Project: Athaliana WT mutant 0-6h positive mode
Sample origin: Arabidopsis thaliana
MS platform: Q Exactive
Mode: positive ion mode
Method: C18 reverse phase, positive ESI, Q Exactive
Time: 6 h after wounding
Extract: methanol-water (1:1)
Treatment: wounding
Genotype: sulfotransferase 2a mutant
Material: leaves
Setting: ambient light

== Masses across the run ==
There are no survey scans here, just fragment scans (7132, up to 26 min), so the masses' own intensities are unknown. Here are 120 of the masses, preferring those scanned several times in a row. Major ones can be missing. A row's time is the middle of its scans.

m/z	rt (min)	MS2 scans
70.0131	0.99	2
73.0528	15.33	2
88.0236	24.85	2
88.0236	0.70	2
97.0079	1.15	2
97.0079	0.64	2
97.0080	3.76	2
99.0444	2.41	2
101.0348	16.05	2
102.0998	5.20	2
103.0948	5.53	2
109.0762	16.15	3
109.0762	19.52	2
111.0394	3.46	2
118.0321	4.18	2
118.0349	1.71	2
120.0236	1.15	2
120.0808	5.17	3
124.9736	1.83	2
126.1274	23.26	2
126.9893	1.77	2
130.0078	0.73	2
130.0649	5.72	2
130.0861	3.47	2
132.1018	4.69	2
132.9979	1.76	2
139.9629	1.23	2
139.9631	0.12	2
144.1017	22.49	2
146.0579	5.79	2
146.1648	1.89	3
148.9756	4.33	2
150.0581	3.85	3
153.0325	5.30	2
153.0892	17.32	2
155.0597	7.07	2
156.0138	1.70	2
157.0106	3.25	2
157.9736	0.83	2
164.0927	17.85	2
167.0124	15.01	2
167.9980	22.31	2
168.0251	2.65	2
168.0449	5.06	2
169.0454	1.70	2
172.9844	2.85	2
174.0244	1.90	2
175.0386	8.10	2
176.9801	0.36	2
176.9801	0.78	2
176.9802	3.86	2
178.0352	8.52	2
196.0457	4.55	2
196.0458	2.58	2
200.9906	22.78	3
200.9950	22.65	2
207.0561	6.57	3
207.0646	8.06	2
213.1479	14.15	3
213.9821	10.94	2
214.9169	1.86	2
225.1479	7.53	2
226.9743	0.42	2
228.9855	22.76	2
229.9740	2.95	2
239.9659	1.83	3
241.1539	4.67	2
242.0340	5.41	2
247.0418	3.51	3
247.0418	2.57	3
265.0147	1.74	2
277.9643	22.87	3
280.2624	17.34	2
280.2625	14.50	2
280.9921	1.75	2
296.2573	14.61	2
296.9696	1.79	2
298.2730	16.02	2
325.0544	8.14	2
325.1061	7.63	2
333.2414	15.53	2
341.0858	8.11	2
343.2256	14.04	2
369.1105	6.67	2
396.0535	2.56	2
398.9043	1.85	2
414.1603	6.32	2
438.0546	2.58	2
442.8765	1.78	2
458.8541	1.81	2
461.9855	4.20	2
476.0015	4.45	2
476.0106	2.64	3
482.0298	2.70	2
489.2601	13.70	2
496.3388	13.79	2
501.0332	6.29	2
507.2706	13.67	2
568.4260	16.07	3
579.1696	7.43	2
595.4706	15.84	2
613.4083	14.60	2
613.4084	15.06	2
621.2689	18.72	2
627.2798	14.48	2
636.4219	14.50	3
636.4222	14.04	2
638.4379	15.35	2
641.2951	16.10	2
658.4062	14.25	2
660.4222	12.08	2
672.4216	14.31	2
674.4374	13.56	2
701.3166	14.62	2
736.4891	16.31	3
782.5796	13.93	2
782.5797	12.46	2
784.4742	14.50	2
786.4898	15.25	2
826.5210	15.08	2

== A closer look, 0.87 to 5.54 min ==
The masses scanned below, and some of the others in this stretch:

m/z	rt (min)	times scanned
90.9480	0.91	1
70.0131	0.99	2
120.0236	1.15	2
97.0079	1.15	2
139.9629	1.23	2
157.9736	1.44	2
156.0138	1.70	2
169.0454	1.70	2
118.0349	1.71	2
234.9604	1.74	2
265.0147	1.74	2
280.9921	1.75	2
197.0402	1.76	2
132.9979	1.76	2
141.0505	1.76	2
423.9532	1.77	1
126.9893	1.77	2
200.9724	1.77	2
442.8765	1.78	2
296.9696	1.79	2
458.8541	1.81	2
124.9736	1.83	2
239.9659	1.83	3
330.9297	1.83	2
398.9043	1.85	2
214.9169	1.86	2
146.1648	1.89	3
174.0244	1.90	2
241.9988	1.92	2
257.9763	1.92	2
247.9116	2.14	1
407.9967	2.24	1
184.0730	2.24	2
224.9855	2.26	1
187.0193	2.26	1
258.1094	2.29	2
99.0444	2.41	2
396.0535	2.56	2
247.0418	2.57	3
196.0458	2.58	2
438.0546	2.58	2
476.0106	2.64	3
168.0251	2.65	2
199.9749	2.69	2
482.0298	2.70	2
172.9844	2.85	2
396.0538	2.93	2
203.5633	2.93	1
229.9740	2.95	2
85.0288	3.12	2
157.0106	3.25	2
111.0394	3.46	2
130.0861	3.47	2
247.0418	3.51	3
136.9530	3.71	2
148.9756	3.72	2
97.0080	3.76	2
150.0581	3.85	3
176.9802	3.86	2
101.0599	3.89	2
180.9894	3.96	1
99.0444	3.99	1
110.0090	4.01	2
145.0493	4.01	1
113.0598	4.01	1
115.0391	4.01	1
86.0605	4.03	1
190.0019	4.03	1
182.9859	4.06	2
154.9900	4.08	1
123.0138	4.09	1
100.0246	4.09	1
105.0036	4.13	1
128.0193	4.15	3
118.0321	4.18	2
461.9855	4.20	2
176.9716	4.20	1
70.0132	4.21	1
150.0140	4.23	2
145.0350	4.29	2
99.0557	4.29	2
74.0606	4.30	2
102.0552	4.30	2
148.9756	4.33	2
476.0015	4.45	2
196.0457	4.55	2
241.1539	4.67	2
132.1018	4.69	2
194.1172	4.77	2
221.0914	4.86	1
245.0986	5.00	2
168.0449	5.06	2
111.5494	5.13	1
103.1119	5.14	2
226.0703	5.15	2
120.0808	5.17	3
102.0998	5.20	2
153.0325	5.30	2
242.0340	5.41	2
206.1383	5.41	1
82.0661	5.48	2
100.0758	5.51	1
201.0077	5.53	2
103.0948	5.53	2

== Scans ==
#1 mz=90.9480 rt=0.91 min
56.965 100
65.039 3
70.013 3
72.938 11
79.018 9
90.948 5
Losses from the precursor: H2O to 72.938.

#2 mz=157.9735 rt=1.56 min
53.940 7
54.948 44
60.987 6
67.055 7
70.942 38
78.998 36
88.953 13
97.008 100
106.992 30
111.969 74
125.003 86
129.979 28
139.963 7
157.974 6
Losses from the precursor: CO to 129.979, CH2O2 to 111.969.

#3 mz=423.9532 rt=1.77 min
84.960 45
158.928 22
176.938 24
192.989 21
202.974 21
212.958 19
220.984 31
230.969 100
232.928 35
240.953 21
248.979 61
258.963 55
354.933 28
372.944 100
Reads as inorganic or metal-containing ion. Confidence 0.80.

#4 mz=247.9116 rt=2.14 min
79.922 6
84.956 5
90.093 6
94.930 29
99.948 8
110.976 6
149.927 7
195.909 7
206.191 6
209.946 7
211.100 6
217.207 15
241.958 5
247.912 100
Reads as inorganic or metal-containing ion. Confidence 0.65.

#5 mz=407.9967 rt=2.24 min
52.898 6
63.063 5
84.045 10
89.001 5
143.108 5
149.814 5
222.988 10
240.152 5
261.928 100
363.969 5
Reads as inorganic or metal-containing ion. Confidence 0.65.

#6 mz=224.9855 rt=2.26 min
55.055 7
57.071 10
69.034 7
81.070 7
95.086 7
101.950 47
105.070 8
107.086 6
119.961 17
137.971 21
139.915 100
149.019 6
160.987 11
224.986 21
No annotation.

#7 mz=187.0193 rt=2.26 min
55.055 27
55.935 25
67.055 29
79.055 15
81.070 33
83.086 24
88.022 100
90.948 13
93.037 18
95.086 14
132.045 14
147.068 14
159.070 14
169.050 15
Low-mass fragments fit 67.055 C5H7+, 55.055 C4H7+.

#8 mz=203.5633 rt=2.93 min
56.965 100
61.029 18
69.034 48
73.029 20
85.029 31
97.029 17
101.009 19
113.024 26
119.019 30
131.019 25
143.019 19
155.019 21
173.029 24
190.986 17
Not annotated.

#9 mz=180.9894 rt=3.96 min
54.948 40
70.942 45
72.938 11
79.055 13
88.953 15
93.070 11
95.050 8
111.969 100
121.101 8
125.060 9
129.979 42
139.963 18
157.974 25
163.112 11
Unknown.

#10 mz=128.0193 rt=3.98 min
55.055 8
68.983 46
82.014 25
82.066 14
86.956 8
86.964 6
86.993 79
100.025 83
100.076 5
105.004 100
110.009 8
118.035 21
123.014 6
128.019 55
Probably not a sample metabolite as such: magnesium adduct ion, MgC3H6NO3+. Confidence 0.73.

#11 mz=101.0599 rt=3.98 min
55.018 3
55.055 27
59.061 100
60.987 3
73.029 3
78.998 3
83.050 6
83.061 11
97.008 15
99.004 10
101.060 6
Losses from the precursor: CH2O2 to 55.055. Best ion formula, uncertain: C5H9O2+. The call may need more than this one scan. Much of the strong signal is not assigned to this ion.

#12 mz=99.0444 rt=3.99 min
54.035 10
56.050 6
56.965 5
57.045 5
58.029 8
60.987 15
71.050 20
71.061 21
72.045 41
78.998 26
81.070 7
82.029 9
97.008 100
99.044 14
Losses from the precursor: CO to 71.050. Low-mass fragments fit 71.050 C4H7O+, 58.029 C2H4NO+, 54.035 C3H4N+.

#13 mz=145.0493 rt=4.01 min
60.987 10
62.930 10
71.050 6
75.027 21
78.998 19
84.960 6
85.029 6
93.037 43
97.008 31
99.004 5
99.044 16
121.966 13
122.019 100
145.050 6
Losses from the precursor: CH2O2 to 99.044. Ion formula C6H9O4+; adduct and structure open. Much of the strong signal is not assigned to this ion.

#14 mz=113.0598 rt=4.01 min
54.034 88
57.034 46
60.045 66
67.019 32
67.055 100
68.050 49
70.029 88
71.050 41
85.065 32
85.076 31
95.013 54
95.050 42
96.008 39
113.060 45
Losses from the precursor: H2O to 95.050, CO to 85.065, C2H2O to 71.050, CH2O2 to 67.055. Low-mass fragments fit 70.029 C3H4NO+, 68.050 C4H6N+, 67.055 C5H7+, 57.034 C3H5O+, 54.034 C3H4N+.

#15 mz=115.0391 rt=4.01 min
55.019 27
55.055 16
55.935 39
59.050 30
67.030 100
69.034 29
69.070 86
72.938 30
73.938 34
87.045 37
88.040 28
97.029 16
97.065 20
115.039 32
Losses from the precursor: H2O to 97.029, CO to 87.045, CH2O2 to 69.034, C2H4O2 to 55.019. Assigned product ions: 87.045 C4H7O2+, 59.050 C3H7O+, 55.019 C3H3O+. Likely formula C5H6O3 ([M+H]+, ion C5H7O3+). Much of the strong signal is not assigned to this ion.

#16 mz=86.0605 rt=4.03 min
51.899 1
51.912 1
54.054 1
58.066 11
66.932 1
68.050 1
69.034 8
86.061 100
Losses from the precursor: NH3 to 69.034, H2O to 68.050, CO to 58.066. Fragments: 69.034 C4H5O+, 68.050 C4H6N+, 58.066 C3H8N+. Likely formula C4H7NO ([M+H]+, ion C4H8NO+). Confidence 0.82.
Possible structures for C4H7NO [M+H]+ (probability):
  Methacrylamide, C=C(C)C(N)=O (11%)
  3-aminobut-3-en-2-one, C=C(N)C(C)=O (3%)
  none of these (86%)

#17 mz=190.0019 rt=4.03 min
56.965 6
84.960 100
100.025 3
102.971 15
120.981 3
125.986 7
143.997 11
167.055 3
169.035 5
Reads as inorganic or metal-containing ion. Confidence 0.80.

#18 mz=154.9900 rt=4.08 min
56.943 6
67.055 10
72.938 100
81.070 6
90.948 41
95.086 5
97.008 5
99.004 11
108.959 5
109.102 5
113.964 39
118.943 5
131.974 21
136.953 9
Probably not a sample metabolite as such: iron adduct ion, FeC4H7N2O+. Confidence 0.97.

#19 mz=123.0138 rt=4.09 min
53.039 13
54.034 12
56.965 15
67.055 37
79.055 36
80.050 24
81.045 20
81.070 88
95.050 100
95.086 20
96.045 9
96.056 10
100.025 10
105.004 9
Unknown.

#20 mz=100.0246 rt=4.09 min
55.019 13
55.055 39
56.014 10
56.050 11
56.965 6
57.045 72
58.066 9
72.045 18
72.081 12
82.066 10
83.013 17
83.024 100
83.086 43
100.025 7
Unassigned.

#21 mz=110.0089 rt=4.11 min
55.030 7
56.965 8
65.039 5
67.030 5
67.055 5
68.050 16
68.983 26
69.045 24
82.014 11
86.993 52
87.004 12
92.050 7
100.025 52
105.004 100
Probably not a sample metabolite as such: magnesium adduct ion, MgC3H4NO2+. Confidence 0.96.

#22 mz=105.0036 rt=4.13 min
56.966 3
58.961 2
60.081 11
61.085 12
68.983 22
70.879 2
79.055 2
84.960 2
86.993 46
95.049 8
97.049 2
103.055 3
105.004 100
Losses from the precursor: H2O to 86.993, 2 H2O to 68.983.

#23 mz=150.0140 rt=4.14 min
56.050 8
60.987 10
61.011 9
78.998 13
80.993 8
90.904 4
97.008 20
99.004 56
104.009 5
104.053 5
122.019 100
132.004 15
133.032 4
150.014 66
Losses from the precursor: H2O to 132.004, CO to 122.019.

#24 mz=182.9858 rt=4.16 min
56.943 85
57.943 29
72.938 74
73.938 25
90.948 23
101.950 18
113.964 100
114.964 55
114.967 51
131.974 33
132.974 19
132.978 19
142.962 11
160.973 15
Reads as inorganic or metal-containing ion. Confidence 0.80.

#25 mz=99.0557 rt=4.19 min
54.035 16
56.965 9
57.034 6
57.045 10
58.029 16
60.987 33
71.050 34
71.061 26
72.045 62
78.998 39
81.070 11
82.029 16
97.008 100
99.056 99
Losses from the precursor: NH3 to 82.029, HCN to 72.045, CO to 71.061, CH3NO to 54.035. Fragments: 82.029 C4H4NO+, 72.045 C3H6NO+, 71.061 C3H7N2+, 54.035 C3H4N+. Likely formula C4H6N2O ([M+H]+, ion C4H7N2O+).

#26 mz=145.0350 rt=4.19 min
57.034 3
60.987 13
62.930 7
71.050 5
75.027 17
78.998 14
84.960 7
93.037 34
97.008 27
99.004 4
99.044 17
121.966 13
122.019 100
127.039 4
No confident match or formula.

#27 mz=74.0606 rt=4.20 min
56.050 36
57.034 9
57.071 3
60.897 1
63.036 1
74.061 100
Losses from the precursor: NH3 to 57.034, H2O to 56.050. Fragments: 57.034 C3H5O+, 56.050 C3H6N+. Best ion formula, uncertain: C3H8NO+. Confidence 0.89.
Possible structures for C3H7NO [M+H]+ (probability):
  2-aminoprop-2-en-1-ol, C=C(N)CO (15%)
  N-Methylacetamide, CNC(C)=O (11%)
  Propanamide, CCC(N)=O (9%)
  3-aminoprop-2-en-1-ol, NC=CCO (8%)
  Aminoacetone, CC(=O)CN (7%)
  none of these (50%)

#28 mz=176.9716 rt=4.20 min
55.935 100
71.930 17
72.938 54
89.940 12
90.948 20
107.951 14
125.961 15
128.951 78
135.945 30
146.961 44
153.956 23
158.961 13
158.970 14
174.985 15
Reads as inorganic or metal-containing ion. Confidence 0.80.

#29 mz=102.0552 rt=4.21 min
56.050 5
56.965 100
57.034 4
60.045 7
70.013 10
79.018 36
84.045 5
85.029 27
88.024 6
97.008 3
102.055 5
Losses from the precursor: NH3 to 85.029. Fragment formulas: 85.029 C4H5O2+, 84.045 C4H6NO+, 60.045 C2H6NO+, 57.034 C3H5O+, 56.050 C3H6N+. Best ion formula, uncertain: C4H8NO2+. Much of the strong signal is not assigned to this ion.

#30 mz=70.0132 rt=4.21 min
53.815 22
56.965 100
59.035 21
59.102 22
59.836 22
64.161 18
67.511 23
Reads as inorganic or metal-containing ion. This scan alone may not settle the call. Confidence 0.78.

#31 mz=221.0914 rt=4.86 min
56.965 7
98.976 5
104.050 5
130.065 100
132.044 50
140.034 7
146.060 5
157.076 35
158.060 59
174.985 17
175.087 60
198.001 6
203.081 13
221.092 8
Assigned product ions: 175.087 C10H11N2O+, 158.060 C10H8NO+, 130.065 C9H8N+. Likely formula C11H12N2O3 ([M+H]+, ion C11H13N2O3+). Confidence 0.95.
Possible structures for C11H12N2O3 [M+H]+ (probability):
  Oxindolylalanine, NC(CC1C(=O)Nc2ccccc21)C(=O)O (39%)
  2-amino-3-(3-hydroxyindol-3-yl)propanoic acid, NC(CC1(O)C=Nc2ccccc21)C(=O)O (5%)
  2-(3-amino-2-oxo-3,4-dihydro-1H-quinolin-4-yl)acetic acid, NC1C(=O)Nc2ccccc2C1CC(=O)O (4%)
  NC1CC2(O)C(O)c3ccccc3N2C1=O (in silico) (3%)
  none of these (49%)

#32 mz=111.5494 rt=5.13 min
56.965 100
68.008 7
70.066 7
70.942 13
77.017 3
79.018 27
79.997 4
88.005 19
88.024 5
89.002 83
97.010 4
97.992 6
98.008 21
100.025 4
No confident match or formula.

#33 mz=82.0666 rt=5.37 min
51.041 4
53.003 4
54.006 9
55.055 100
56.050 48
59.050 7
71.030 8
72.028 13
Losses from the precursor: HCN to 55.055. Low-mass fragments fit 56.050 C3H6N+, 55.055 C4H7+.

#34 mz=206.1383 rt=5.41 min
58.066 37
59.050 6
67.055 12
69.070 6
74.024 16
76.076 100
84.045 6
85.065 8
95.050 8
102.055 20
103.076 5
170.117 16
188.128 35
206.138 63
Fragments: 188.128 C9H18NO3+, 102.055 C4H8NO2+, 76.076 C3H10NO+, 58.066 C3H8N+. Dexpanthenol, C9H19NO4, [M+H]+, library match (level 2). SMILES C(CO)CNC(=O)C(O)C(C)(C)CO

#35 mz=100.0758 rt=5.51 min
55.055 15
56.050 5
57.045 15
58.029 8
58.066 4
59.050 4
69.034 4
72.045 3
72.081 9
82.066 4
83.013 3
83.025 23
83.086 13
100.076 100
Losses from the precursor: H2O to 82.066, CO to 72.081, C3H6 to 58.029, CH3NO to 55.055. Fragments: 82.066 C5H8N+, 72.081 C4H10N+, 69.034 C4H5O+, 58.029 C2H4NO+, 56.050 C3H6N+, 55.055 C4H7+. Best ion formula, uncertain: C5H10NO+. Confidence 0.60.

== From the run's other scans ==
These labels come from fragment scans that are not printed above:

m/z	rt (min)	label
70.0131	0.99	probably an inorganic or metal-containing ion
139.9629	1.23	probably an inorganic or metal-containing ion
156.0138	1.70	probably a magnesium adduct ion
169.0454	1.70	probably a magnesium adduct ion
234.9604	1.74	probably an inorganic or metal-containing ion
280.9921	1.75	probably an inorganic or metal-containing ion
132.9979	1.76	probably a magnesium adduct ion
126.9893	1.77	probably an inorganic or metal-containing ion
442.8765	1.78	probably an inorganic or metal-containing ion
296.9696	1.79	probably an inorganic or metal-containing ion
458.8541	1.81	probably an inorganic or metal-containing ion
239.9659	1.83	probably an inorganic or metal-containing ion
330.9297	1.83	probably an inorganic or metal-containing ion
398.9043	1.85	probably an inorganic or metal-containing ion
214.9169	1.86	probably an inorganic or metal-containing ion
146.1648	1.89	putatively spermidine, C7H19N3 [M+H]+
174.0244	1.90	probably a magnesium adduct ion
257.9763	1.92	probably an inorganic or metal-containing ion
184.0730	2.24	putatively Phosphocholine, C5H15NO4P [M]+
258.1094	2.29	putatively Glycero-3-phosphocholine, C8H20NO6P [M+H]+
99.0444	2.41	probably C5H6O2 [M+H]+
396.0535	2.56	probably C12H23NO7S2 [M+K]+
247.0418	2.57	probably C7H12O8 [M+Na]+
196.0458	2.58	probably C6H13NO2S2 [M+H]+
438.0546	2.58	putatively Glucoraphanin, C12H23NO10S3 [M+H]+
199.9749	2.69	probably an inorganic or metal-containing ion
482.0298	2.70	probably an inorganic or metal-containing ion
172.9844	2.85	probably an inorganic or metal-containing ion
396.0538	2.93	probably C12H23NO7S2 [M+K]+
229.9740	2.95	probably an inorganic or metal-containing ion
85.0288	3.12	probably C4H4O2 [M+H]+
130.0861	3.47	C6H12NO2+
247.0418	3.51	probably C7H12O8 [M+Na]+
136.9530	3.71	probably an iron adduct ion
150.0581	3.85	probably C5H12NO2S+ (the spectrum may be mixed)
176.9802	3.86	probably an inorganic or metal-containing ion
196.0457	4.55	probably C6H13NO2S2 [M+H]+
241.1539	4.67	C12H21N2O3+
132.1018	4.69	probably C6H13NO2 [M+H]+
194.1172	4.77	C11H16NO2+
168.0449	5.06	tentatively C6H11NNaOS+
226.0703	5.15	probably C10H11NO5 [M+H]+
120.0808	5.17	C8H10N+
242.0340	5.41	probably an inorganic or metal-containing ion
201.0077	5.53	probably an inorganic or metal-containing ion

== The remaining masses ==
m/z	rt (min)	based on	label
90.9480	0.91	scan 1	unlabelled
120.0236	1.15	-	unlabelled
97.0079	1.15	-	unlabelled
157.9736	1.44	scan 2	unlabelled
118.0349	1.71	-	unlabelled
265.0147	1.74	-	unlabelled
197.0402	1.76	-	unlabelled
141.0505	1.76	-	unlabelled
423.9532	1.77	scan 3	probably an inorganic or metal-containing ion
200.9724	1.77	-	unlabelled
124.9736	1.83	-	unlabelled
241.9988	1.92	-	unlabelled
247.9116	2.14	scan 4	probably an inorganic or metal-containing ion
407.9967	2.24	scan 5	probably an inorganic or metal-containing ion
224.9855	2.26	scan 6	unlabelled
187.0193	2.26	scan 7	unlabelled
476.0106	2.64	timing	probably [M+K]+ of the molecule that gives 438.0546 (putatively Glucoraphanin)
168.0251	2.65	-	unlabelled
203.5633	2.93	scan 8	unlabelled
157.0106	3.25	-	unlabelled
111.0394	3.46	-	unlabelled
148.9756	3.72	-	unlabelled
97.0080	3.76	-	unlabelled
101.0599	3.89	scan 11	tentatively C5H9O2+ (the spectrum may be mixed)
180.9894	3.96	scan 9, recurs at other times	unlabelled (perhaps background, or a peak's tail)
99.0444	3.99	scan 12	unlabelled
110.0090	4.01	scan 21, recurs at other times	probably a magnesium adduct ion (perhaps background, or a peak's tail)
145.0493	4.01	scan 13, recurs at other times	probably C6H9O4+ (the spectrum may be mixed) (perhaps background, or a peak's tail)
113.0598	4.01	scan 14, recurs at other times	unlabelled (perhaps background, or a peak's tail)
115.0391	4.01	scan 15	probably C5H6O3 [M+H]+ (the spectrum may be mixed)
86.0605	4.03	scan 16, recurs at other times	probably C4H7NO [M+H]+ (perhaps background, or a peak's tail)
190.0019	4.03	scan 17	probably an inorganic or metal-containing ion
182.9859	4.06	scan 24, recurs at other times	probably an inorganic or metal-containing ion (perhaps background, or a peak's tail)
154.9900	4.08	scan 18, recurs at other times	probably an iron adduct ion (perhaps background, or a peak's tail)
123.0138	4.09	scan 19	unlabelled
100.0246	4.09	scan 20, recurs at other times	unlabelled (perhaps background, or a peak's tail)
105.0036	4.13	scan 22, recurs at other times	unlabelled (perhaps background, or a peak's tail)
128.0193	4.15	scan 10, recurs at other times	probably a magnesium adduct ion (perhaps background, or a peak's tail)
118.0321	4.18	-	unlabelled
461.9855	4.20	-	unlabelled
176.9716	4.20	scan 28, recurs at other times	probably an inorganic or metal-containing ion (perhaps background, or a peak's tail)
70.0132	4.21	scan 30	probably an inorganic or metal-containing ion
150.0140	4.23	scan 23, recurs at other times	unlabelled (perhaps background, or a peak's tail)
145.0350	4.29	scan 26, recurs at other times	unlabelled (perhaps background, or a peak's tail)
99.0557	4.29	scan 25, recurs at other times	probably C4H6N2O [M+H]+ (perhaps background, or a peak's tail)
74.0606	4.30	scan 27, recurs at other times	tentatively C3H8NO+ (perhaps background, or a peak's tail)
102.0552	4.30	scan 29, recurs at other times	tentatively C4H8NO2+ (the spectrum may be mixed) (perhaps background, or a peak's tail)
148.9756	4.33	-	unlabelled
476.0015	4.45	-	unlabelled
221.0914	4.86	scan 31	probably C11H12N2O3 [M+H]+
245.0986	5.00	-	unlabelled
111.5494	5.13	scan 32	unlabelled
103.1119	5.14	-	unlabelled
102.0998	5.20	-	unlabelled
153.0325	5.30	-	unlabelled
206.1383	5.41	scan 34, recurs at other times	putatively Dexpanthenol, C9H19NO4 [M+H]+ (perhaps background, or a peak's tail)
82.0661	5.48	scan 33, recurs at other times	unlabelled (perhaps background, or a peak's tail)
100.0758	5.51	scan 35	tentatively C5H10NO+
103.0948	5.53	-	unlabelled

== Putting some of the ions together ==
- At 2.58 min, 2 masses probably come from one molecule, putatively Glucoraphanin (C12H23NO10S3): 438.0546 [M+H]+ and 476.0106 [M+K]+.